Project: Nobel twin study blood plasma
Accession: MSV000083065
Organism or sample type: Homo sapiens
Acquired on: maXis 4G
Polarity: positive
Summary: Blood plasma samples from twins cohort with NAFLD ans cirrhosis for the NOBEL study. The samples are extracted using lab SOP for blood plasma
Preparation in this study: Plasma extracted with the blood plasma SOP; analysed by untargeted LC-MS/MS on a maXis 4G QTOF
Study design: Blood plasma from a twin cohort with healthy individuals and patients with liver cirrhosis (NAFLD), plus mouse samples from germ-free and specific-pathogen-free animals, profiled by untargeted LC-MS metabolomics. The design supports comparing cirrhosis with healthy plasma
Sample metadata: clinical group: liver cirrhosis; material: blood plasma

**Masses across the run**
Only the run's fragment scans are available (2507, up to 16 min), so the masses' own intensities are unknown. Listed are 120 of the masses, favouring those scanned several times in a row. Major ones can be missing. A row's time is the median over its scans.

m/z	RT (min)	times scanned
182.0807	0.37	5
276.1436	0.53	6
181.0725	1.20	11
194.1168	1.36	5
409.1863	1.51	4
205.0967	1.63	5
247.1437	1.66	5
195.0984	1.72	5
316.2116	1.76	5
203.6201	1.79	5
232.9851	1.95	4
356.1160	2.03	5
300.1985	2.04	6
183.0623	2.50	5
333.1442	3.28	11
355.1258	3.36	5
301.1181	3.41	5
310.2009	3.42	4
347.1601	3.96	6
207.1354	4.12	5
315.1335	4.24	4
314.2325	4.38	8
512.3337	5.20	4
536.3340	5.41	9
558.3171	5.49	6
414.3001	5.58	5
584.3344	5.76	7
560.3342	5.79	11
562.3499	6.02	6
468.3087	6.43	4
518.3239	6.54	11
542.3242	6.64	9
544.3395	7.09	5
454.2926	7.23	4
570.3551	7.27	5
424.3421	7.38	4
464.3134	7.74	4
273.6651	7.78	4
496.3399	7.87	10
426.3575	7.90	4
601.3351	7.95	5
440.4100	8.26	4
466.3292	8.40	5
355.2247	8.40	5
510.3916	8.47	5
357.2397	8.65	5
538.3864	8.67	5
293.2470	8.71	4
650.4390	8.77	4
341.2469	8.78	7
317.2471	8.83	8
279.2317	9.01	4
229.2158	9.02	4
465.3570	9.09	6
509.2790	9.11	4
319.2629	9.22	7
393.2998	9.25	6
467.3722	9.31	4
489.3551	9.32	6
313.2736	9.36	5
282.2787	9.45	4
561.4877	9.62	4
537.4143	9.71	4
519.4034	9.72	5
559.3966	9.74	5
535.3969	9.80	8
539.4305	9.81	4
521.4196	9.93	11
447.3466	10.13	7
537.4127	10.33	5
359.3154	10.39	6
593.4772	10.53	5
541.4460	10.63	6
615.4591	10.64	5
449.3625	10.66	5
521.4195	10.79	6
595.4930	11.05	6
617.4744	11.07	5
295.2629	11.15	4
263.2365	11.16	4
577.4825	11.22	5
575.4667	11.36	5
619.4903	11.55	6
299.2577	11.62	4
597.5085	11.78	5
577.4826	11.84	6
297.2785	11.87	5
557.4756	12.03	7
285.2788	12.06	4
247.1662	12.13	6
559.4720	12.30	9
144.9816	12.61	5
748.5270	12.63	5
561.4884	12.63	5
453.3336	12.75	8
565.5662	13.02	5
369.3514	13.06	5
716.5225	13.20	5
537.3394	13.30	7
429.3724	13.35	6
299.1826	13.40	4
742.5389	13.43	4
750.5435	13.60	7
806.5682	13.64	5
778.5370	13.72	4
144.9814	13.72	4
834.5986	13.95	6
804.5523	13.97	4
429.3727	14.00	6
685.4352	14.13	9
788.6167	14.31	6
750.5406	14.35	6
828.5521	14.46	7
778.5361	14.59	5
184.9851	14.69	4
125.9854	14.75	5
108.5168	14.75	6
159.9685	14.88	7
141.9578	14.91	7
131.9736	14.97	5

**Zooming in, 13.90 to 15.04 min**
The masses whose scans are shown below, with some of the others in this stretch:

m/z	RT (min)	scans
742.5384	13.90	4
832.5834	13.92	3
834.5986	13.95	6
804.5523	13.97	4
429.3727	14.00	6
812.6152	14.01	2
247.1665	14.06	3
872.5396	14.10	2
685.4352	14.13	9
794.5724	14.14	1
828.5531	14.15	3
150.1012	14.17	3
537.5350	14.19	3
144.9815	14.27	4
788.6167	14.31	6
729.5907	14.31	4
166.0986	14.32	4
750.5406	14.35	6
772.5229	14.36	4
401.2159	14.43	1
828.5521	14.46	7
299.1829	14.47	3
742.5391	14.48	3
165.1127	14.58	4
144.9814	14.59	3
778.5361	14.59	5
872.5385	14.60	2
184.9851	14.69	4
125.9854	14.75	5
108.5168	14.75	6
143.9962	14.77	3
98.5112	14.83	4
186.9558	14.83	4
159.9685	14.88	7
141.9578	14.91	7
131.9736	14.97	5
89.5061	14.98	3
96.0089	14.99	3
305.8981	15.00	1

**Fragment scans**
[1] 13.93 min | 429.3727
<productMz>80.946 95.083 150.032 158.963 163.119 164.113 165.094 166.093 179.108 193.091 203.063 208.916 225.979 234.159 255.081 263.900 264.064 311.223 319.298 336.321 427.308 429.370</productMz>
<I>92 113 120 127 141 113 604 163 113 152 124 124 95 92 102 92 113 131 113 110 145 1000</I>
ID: Tentative composition C29H49O2+. Much of the strong signal is not assigned to this ion.

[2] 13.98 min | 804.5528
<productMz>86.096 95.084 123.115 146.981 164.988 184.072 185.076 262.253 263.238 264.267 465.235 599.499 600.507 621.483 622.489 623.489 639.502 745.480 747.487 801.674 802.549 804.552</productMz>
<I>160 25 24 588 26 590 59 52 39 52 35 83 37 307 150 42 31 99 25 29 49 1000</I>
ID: A weak lead: PC 38:7, C46H78NO8P, [M+H]+.
Peak assignments: 804.552 precursor; 745.480 C43H70O8P+ (C3H9N lost); 600.507 C35H71NO4P+; 599.499 C39H67O4+; 264.267 C18H34N+; 262.253 C18H32N+; 184.072 C5H15NO4P+; 86.096 C5H12N+

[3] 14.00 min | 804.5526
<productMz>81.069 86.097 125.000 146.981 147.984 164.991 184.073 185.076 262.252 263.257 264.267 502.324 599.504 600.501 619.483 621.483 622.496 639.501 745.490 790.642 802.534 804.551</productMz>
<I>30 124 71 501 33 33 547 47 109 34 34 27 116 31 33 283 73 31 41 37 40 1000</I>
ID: Probably PC 38:7, C46H78NO8P, as [M+H]+.
Peak assignments: 804.551 precursor; 622.496 C44H64NO+; 599.504 C42H65NO+•; 264.267 C18H34N+; 262.252 C18H32N+; 184.073 C5H15NO4P+; 125.000 C2H6O4P+; 86.097 C5H12N+; 81.069 C6H9+

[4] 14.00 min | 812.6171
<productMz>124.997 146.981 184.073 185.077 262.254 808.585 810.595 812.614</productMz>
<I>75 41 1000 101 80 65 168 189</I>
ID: Ion C46H87NO8P+, likely [M+H]+ of C46H86NO8P; structure open.
Peak assignments: 812.614 precursor; 184.073 C5H15NO4P+

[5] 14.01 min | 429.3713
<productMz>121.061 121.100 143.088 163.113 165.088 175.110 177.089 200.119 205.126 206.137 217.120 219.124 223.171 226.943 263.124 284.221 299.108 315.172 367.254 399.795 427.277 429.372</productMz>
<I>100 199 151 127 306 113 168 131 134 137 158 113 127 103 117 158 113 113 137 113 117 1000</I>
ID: Composition C29H49O2+; not identified further. This scan alone may not settle the call.

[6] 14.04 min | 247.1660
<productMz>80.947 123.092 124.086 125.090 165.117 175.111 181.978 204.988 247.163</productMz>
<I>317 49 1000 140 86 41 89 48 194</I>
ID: Composition C12H19N6+; not identified further. This scan alone may not settle the call.
Peak assignments: 247.163 precursor; 124.086 C6H10N3+; 123.092 C7H11N2+

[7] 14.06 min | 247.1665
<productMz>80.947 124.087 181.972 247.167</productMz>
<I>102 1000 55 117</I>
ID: Tentative composition C12H19N6+. This scan alone may not settle the call.
Peak assignments: 247.167 precursor; 124.087 C6H10N3+

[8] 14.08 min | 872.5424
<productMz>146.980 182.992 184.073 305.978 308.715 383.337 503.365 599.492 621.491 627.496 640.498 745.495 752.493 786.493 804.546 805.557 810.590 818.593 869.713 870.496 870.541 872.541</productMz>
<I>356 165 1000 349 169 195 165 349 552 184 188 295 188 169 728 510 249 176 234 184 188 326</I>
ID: Tentative composition C47H80NNaO10P+. This ion alone may not settle the call.
Peak assignments: 872.541 precursor; 805.557 C46H80NO8P+•; 745.495 C38H75NaO10P+; 627.496 C40H67O5+; 503.365 C31H52O3P+; 146.980 C3HNO6+•

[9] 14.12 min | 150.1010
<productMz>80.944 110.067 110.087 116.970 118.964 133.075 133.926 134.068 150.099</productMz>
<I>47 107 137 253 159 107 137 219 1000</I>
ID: Neutral losses: NH3 to 133.075. By mass alone: 133.075 C8H9N2+. Formula: undetermined. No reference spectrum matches.

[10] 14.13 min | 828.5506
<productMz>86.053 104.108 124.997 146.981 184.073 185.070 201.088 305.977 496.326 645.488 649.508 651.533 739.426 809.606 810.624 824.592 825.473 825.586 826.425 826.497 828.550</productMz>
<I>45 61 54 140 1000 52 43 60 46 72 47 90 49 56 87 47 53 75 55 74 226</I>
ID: Ion C48H79NO8P+, likely [M+H]+ of C48H78NO8P; structure open.
Peak assignments: 828.550 precursor; 651.533 C43H71O4+; 201.088 C6H18O5P+; 184.073 C5H15NO4P+

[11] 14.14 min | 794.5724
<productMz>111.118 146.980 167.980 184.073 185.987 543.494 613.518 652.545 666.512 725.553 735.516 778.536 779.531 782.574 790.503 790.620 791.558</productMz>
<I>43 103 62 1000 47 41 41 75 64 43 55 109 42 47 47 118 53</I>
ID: Ion C45H81NO8P+, likely [M+H]+ of C45H80NO8P; structure open. Class: Glycerophospholipids. This scan alone may not settle the call.
Peak assignments: 778.536 C44H77NO8P+ (CH4 lost); 613.518 C40H69O4+; 543.494 C33H67O5+; 184.073 C5H15NO4P+

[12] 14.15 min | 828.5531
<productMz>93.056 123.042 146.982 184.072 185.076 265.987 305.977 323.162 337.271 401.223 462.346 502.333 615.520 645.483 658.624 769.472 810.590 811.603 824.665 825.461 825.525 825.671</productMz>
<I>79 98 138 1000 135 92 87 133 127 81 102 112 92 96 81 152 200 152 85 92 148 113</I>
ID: Ion C48H79NO8P+, likely [M+H]+ of C48H78NO8P; structure open. Class: Glycerophospholipids.
Peak assignments: 337.271 C21H37O3+; 323.162 C21H23O3+; 184.072 C5H15NO4P+; 123.042 C7H7O2+

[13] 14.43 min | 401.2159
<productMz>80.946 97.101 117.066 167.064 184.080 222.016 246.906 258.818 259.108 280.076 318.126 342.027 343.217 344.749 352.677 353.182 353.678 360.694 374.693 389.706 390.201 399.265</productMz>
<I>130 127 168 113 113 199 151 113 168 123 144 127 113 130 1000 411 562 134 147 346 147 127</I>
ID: By mass alone: 117.066 C4H9N2O2+, 97.101 C7H13+. Formula: undetermined. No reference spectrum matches.

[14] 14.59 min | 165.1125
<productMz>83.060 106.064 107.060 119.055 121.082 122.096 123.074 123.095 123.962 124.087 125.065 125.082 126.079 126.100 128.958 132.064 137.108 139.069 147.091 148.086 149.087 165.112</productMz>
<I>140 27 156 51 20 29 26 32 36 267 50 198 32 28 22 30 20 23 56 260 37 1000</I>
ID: Composition C8H13N4+; not identified further.
Peak assignments: 165.112 precursor; 148.086 C8H10N3+ (NH3 lost); 125.082 C5H9N4+ (C3H4 lost); 124.087 C6H10N3+ (C2H3N lost); 107.060 C6H7N2+ (C2H6N2 lost); 106.064 C7H8N+ (CH5N3 lost); 83.060 C4H7N2+ (C4H6N2 lost)

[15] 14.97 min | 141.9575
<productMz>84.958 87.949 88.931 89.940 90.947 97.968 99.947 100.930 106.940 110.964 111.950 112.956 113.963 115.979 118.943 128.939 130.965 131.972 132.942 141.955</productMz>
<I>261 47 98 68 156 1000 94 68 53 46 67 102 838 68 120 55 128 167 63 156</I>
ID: Reads as inorganic or metal-containing ion.

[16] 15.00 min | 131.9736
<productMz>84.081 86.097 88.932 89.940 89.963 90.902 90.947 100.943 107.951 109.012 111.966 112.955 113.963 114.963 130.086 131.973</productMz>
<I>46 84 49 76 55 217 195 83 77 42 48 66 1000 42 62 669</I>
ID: Reads as inorganic or metal-containing ion.

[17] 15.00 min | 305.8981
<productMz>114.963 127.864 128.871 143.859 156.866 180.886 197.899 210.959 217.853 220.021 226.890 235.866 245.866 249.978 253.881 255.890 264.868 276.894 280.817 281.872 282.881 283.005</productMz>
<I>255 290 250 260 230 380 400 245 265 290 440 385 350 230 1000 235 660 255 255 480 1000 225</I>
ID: Reads as inorganic or metal-containing ion.

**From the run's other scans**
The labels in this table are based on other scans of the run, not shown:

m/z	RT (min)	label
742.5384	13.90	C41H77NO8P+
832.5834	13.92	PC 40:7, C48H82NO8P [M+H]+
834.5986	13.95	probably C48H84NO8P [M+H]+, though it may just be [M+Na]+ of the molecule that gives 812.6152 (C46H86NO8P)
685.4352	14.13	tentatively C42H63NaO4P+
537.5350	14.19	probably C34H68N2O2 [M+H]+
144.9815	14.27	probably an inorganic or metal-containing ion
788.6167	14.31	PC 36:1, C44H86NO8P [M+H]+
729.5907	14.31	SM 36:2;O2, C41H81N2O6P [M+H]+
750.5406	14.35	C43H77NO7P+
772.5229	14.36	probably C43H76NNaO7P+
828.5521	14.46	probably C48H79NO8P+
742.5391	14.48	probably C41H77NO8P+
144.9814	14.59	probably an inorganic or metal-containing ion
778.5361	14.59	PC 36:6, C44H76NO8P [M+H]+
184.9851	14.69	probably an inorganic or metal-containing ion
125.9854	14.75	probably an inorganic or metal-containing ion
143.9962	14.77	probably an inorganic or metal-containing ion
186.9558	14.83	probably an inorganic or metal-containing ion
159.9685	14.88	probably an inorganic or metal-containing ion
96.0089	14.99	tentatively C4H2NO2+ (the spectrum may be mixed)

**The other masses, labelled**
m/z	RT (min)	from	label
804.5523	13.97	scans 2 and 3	likely PC 38:7, C46H78NO8P [M+H]+
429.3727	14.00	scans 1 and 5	tentatively C29H49O2+ (the spectrum may be mixed)
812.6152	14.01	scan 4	probably C46H86NO8P [M+H]+
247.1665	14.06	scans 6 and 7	probably C12H19N6+
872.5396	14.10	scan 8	tentatively C47H80NNaO10P+
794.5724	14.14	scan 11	probably C45H80NO8P [M+H]+
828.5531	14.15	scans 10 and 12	probably C48H78NO8P [M+H]+
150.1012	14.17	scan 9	no label
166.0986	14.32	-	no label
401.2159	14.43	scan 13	no label
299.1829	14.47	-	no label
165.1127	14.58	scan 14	C8H13N4+
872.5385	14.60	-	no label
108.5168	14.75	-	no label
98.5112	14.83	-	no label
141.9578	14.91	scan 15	probably an inorganic or metal-containing ion
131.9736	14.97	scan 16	probably an inorganic or metal-containing ion
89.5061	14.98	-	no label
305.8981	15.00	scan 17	probably an inorganic or metal-containing ion